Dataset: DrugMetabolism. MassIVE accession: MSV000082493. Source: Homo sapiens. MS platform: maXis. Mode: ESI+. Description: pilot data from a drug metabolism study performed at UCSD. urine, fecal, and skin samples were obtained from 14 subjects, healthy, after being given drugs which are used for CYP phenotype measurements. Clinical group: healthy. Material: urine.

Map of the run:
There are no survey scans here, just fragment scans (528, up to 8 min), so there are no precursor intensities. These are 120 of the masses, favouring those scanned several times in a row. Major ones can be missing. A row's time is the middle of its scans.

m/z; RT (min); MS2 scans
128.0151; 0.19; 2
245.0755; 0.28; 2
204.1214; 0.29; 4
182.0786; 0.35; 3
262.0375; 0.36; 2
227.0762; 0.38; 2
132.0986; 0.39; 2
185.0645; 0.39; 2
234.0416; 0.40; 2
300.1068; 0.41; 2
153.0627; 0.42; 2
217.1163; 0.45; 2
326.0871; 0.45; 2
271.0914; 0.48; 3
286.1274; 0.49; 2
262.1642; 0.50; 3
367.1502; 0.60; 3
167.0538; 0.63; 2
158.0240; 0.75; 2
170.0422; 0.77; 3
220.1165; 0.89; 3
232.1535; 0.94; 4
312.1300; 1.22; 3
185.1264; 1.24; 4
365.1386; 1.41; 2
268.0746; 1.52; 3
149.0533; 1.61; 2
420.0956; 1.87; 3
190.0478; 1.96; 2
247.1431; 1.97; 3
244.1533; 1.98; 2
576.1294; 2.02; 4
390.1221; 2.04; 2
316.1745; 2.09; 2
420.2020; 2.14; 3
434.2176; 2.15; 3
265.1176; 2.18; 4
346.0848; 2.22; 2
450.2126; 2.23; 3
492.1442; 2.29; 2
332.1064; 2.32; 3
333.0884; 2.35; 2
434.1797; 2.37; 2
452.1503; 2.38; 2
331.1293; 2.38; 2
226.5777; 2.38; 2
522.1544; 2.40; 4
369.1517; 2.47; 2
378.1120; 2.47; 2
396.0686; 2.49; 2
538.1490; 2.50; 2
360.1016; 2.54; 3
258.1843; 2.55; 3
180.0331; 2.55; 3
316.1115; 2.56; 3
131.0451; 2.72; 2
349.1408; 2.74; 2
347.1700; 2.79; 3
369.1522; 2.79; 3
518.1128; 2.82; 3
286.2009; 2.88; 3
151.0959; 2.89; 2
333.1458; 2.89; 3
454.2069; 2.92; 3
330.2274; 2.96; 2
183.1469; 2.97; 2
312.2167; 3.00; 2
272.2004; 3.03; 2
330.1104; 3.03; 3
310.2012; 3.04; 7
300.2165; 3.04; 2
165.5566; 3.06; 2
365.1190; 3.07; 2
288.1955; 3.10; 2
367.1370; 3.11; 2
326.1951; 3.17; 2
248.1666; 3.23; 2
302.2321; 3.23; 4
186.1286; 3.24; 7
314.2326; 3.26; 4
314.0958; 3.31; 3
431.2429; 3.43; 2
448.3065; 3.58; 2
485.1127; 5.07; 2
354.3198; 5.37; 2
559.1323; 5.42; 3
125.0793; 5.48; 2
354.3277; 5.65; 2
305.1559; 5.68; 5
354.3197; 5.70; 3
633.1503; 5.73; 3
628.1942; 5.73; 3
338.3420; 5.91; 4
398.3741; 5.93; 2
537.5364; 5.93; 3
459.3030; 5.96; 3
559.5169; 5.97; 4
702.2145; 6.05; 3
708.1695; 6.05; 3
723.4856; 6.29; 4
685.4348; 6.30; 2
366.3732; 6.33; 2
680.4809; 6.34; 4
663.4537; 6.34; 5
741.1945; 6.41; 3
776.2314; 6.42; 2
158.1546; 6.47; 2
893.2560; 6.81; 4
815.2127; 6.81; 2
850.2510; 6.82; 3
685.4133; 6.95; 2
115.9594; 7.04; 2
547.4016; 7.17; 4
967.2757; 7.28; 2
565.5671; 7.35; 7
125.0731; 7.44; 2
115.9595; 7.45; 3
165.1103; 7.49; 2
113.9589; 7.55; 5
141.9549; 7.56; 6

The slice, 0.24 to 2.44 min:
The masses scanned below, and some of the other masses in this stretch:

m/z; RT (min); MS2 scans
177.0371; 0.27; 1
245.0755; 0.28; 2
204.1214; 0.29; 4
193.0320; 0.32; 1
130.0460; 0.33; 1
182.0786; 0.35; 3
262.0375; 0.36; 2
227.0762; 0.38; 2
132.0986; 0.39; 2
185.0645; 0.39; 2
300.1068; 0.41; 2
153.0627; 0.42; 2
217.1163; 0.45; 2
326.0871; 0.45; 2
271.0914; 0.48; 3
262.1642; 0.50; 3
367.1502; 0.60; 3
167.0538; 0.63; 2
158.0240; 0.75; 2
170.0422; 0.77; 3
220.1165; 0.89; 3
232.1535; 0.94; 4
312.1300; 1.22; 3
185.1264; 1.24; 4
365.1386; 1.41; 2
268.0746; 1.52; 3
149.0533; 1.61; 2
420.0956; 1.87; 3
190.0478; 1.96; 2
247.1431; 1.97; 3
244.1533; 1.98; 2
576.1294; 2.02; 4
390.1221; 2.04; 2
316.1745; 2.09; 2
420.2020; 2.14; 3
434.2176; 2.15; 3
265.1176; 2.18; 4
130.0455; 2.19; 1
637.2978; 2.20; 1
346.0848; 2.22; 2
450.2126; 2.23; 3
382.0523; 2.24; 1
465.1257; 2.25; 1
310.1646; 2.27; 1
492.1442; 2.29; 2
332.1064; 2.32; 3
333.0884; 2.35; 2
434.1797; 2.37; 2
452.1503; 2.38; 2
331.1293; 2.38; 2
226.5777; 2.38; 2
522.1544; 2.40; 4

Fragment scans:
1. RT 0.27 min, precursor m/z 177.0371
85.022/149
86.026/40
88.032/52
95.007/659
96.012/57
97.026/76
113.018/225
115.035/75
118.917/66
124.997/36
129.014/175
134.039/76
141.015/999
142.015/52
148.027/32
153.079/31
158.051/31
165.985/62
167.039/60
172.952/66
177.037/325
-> Best ion formula, uncertain: C4H10NaO6+. Another ion of the same compound would help confirm this.

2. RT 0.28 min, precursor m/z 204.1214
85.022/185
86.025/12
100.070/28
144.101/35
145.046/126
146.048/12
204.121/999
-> The ion is C9H18NO4+. This scan alone may not settle the call.

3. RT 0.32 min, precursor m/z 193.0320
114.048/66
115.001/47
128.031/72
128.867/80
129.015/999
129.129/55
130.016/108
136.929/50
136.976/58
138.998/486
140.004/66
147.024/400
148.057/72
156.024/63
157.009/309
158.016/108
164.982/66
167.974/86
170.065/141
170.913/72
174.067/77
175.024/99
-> The ion is C6H9O7+. This scan alone may not settle the call. Much of the strong signal is not assigned to this ion.

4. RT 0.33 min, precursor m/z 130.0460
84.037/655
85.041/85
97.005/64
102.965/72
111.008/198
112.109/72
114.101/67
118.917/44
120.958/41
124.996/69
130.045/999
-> No confident formula. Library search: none.

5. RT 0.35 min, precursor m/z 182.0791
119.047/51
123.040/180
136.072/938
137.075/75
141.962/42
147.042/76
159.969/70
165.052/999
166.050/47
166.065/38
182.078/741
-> Neutral losses: NH3 to 165.052, CH2O2 to 136.072. Formula candidates: C7H13NNaO3+, score 0.42. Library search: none.

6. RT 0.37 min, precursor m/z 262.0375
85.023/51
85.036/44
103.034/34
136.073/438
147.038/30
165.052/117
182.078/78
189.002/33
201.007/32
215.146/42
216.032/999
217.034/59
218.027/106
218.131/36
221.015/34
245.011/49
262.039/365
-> C9H12NO6S+; most likely C9H11NO6S as [M+H]+. No structure assigned. This scan alone may not settle the call. Confidence 0.83.
Annotated peaks:
216.032: C8H10NO4S+ (loss of CH2O2)
245.011: C9H9O6S+ (loss of NH3)
262.039: precursor
Candidates for C9H11NO6S [M+H]+, with the chance of each:
tyrosine O-sulfate, NC(Cc1ccc(OS(=O)(=O)O)cc1)C(=O)O, p=31%
2-amino-3-(2-sulfooxyphenyl)propanoic acid, NC(Cc1ccccc1OS(=O)(=O)O)C(=O)O, p=5%
other, p=64%

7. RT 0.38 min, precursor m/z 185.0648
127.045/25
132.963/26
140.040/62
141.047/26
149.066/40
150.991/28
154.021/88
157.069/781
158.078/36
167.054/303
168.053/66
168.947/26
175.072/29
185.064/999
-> The ion is C6H9N4O3+. Possibly formed in the source.

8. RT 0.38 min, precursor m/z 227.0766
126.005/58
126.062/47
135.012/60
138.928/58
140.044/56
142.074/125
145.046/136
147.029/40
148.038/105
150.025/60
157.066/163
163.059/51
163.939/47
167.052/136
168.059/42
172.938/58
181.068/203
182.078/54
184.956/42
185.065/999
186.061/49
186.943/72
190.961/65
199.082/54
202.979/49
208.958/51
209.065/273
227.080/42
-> [M+H]+ of C8H10N4O4, probably 5-Acetylamino-6-formylamino-3-methyluracil, CC(=O)Nc1c(NC=O)[nH]c(=O)n(C)c1=O. Confidence 0.74.
Annotated peaks:
140.044: C5H6N3O2+ (loss of C3H5NO2)
185.065: C6H9N4O3+ (loss of C2H2O)
199.082: C7H11N4O3+ (loss of CO)
209.065: C8H9N4O3+ (loss of H2O)
Candidates for C8H10N4O4 [M+H]+, with the chance of each:
5-Acetylamino-6-formylamino-3-methyluracil, CC(=O)Nc1c(NC=O)[nH]c(=O)n(C)c1=O, p=74%
other, p=26%

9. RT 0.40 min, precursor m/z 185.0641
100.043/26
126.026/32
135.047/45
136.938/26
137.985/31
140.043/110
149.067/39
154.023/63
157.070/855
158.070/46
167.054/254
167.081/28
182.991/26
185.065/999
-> Neutral losses: H2O to 167.054, CO to 157.070, CH3NO to 140.043. By mass alone: 140.043 C5H6N3O2+. No confident formula. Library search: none.

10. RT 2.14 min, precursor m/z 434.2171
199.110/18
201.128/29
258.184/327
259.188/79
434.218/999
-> Tentatively dextrorphan O-glucuronide, CN1CCC23CCCCC2C1Cc1ccc(OC2OC(C(=O)O)C(O)C(O)C2O)cc13 or a related isomer (C23H31NO7, [M+H]+). Confidence 0.68.
Annotated peaks:
199.110: C14H15O+
201.128: C14H17O+
258.184: C17H24NO+ (loss of C6H8O6)
434.218: precursor

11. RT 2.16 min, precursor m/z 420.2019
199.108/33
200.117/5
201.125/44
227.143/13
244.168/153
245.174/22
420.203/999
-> Tentatively O=C(O)C1OC(Oc2ccc3c(c2)C24CCCCC2C(C3)NCC4)C(O)C(O)C1O or a related isomer (C22H29NO7, [M+H]+). Confidence 0.68.
Annotated peaks:
201.125: C14H17O+
227.143: C16H19O+ (loss of C6H11NO6)
244.168: C16H22NO+ (loss of C6H8O6)
245.174: C13H25O4+ (loss of C9H5NO3)
420.203: precursor

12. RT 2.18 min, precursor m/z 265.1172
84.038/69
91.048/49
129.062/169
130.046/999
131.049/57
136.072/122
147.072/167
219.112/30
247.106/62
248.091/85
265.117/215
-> C13H16N2O4, seen as [M+H]+; assigned to Phenylacetylglutamine, NC(=O)CCC(NC(=O)Cc1ccccc1)C(=O)O. Much of the strong signal is not assigned to this ion.

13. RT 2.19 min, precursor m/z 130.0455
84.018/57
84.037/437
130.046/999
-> Best ion formula, uncertain: C6H6F2N+. This scan alone may not settle the call. Confidence 0.80.

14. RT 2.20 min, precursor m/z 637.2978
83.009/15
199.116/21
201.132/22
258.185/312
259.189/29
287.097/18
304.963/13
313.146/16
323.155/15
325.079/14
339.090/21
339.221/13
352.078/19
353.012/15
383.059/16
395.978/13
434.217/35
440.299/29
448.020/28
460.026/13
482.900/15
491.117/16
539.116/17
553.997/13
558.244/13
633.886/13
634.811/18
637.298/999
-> C31H45N2O12+; most likely C31H44N2O12 as [M+H]+. No structure assigned. This scan alone may not settle the call. Confidence 0.92.
Annotated peaks:
258.185: C17H24NO+
287.097: C9H19O10+
313.146: C12H25O9+
323.155: C23H19N2+
325.079: C17H13N2O5+
353.012: C14H9O11+
383.059: C16H15O11+
434.217: C23H32NO7+
637.298: precursor

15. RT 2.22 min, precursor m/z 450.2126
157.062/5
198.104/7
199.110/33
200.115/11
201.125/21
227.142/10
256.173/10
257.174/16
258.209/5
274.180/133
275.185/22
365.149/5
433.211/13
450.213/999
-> C23H32NO8+; most likely C23H31NO8 as [M+H]+. No structure assigned. Confidence 0.82.
Annotated peaks:
199.110: C14H15O+
201.125: C14H17O+
227.142: C16H19O+
257.174: C14H25O4+ (loss of C9H7NO4)
274.180: C17H24NO2+ (loss of C6H8O6)
450.213: precursor
Candidates for C23H31NO8 [M+H]+, with the chance of each:
C[N+]1([O-])CCC23CCCCC2C1Cc1ccc(OC2OC(C(=O)O)C(O)C(O)C2O)cc13 (in silico), p=11%
CN1CCC23CCCCC2C1C(O)c1ccc(OC2OC(C(=O)O)C(O)C(O)C2O)cc13, p=11%
other, p=78%

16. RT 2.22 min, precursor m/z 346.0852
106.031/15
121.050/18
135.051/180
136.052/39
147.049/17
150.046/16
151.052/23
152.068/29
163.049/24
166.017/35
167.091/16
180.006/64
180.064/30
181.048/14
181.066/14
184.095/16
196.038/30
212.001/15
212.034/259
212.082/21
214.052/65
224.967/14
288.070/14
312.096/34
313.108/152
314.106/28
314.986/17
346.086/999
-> C16H16N3O4S+; most likely C16H15N3O4S as [M+H]+. No structure assigned. This scan alone may not settle the call. Confidence 0.92.
Annotated peaks:
106.031: C3H8NOS+
121.050: C4H9O4+
163.049: C8H7N2O2+ (loss of C8H9NO2S)
166.017: C4H8NO4S+ (loss of C12H8N2)
180.064: C9H10NO3+ (loss of C7H6N2OS)
181.048: C9H9O4+ (loss of C7H7N3S)
212.001: C8H6NO4S+ (loss of C8H10N2)
214.052: C9H12NO3S+ (loss of C7H4N2O)
288.070: C15H14NO3S+ (loss of CH2N2O)
312.096: C16H14N3O4+ (loss of H2S)
346.086: precursor
Candidates for C16H15N3O4S [M+H]+, with the chance of each:
COc1c(C(=O)O)cnc(CSc2nc3ccc(O)cc3[nH]2)c1C (in silico), p=17%
other, p=83%

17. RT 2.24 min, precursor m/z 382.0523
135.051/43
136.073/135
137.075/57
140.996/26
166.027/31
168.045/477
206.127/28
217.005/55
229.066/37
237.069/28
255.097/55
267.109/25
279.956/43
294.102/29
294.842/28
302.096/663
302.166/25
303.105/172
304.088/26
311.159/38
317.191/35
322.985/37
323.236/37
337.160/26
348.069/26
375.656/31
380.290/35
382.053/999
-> C15H16N3O5S2+; most likely C15H15N3O5S2 as [M+H]+. No structure assigned. Confidence 0.78.
Annotated peaks:
237.069: C11H13N2O2S+ (loss of C4H3NO3S)
302.096: C15H16N3O2S+ (loss of SO3)
382.053: precursor
Candidates for C15H15N3O5S2 [M+H]+, with the chance of each:
COc1ccnc(CSc2nc3c(OS(=O)(=O)O)cccc3[nH]2)c1C (in silico), p=15%
COc1ccnc(CSc2nc3ccc(OS(=O)(=O)O)cc3[nH]2)c1C (in silico), p=4%
other, p=81%

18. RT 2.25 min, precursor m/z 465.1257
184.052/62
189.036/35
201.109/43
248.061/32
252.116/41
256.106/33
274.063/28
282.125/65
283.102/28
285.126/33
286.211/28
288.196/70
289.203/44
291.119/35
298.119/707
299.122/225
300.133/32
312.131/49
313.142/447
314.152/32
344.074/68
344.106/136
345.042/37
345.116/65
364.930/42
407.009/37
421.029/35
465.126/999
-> Formula candidates: C20H25N4O5S2+, score 0.10. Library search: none.

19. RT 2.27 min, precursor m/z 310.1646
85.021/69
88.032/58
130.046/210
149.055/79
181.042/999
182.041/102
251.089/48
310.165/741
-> The ion is C16H24NO5+. This scan alone may not settle the call. Much of the strong signal is not assigned to this ion.

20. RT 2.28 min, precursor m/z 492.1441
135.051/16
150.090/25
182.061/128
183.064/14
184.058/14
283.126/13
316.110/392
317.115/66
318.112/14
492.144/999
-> Best ion formula, uncertain: C22H26N3O8S+. Confidence 0.70.
Annotated peaks:
150.090: C9H12NO+
316.110: C16H18N3O2S+ (loss of C6H8O6)
492.144: precursor
Candidates for C22H25N3O8S [M+H]+, with the chance of each:
COc1c(C)cnc(CSc2nc3ccc(OC4OC(C(=O)O)C(O)C(O)C4O)cc3[nH]2)c1C (in silico), p=17%
other, p=83%

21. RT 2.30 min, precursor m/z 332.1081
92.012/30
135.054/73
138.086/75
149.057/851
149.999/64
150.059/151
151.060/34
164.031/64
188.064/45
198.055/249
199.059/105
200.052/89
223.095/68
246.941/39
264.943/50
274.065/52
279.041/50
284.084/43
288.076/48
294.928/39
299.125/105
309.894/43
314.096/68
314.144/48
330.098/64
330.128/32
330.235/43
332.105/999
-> [M+H]+ of C16H17N3O3S; best candidate, uncertain: COc1c(C)cnc(CS(=O)c2nc3ccc(O)cc3[nH]2)c1C. This scan alone may not settle the call. Confidence 0.62.
Annotated peaks:
135.054: C7H7N2O+ (loss of C9H11NO2S)
149.999: C7H4NOS+ (loss of C9H14N2O2)
198.055: C12H8NO2+ (loss of C4H10N2OS)
200.052: C12H10NS+ (loss of C4H8N2O3)
274.065: C13H12N3O2S+ (loss of C3H6O)
284.084: C15H14N3OS+ (loss of CH4O2)
288.076: C14H14N3O2S+ (loss of C2H4O)
314.096: C16H16N3O2S+ (loss of H2O)
332.105: precursor
Candidates for C16H17N3O3S [M+H]+, with the chance of each:
COc1c(C)cnc(CS(=O)c2nc3ccc(O)cc3[nH]2)c1C, p=62%
other, p=38%

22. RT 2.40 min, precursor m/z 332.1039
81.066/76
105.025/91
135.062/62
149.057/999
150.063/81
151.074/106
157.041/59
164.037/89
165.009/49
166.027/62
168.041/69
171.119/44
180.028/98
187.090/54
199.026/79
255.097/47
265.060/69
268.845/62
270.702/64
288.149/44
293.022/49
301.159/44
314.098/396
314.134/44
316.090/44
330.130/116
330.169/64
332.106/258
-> [M+H]+ of C16H17N3O3S; best candidate, uncertain: COc1c(C)cnc(CS(=O)c2nc3ccc(O)cc3[nH]2)c1C. This scan alone may not settle the call. Confidence 0.63.
Annotated peaks:
151.074: C9H11O2+ (loss of C7H7N3OS)
157.041: C6H9N2OS+ (loss of C10H9NO2)
164.037: C5H10NO3S+ (loss of C11H8N2)
265.060: C12H13N2O3S+ (loss of C4H5N)
332.106: precursor
Candidates for C16H17N3O3S [M+H]+, with the chance of each:
COc1c(C)cnc(CS(=O)c2nc3ccc(O)cc3[nH]2)c1C, p=63%
other, p=37%

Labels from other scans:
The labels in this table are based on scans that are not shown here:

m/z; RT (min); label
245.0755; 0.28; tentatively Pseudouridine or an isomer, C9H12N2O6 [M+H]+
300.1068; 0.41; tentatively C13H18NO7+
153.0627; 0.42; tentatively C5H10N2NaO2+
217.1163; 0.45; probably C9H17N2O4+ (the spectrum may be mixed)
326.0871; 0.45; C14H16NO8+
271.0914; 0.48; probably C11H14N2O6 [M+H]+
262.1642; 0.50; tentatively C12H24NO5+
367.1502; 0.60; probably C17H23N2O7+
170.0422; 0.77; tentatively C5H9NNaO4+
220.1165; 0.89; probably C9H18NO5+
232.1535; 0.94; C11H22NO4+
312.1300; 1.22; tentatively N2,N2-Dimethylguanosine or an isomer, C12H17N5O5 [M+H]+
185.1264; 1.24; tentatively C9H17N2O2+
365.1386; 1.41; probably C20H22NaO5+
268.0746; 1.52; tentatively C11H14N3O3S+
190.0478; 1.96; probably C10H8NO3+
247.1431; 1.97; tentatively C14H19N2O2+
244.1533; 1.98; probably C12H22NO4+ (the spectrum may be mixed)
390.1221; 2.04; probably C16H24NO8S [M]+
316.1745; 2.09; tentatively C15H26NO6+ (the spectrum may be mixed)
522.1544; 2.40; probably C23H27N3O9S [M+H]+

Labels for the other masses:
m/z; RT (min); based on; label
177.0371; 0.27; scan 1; tentatively C4H10NaO6+
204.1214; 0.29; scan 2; probably C9H18NO4+
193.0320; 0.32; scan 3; probably C6H9O7+ (the spectrum may be mixed)
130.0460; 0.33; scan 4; unknown
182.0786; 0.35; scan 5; unknown
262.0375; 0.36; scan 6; probably C9H11NO6S [M+H]+
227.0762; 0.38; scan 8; likely 5-Acetylamino-6-formylamino-3-methyluracil, C8H10N4O4 [M+H]+
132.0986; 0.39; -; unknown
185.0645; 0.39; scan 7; probably C6H9N4O3+
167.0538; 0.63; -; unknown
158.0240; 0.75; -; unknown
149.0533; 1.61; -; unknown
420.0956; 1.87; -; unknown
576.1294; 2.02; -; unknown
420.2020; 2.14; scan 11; tentatively O=C(O)C1OC(Oc2ccc3c(c2)C24CCCCC2C(C3)NCC4)C(O)C(O)C1O or an isomer, C22H29NO7 [M+H]+
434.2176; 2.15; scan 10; tentatively dextrorphan O-glucuronide or an isomer, C23H31NO7 [M+H]+
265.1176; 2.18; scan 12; likely Phenylacetylglutamine, C13H16N2O4 [M+H]+ (the spectrum may be mixed)
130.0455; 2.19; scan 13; tentatively C6H6F2N+
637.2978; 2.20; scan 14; probably C31H44N2O12 [M+H]+
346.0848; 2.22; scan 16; probably C16H15N3O4S [M+H]+
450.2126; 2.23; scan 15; probably C23H31NO8 [M+H]+
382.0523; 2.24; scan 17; probably C15H15N3O5S2 [M+H]+
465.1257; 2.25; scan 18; unknown
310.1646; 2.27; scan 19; probably C16H24NO5+ (the spectrum may be mixed)
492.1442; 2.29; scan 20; tentatively C22H26N3O8S+
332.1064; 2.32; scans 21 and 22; tentatively COc1c(C)cnc(CS(=O)c2nc3ccc(O)cc3[nH]2)c1C, C16H17N3O3S [M+H]+
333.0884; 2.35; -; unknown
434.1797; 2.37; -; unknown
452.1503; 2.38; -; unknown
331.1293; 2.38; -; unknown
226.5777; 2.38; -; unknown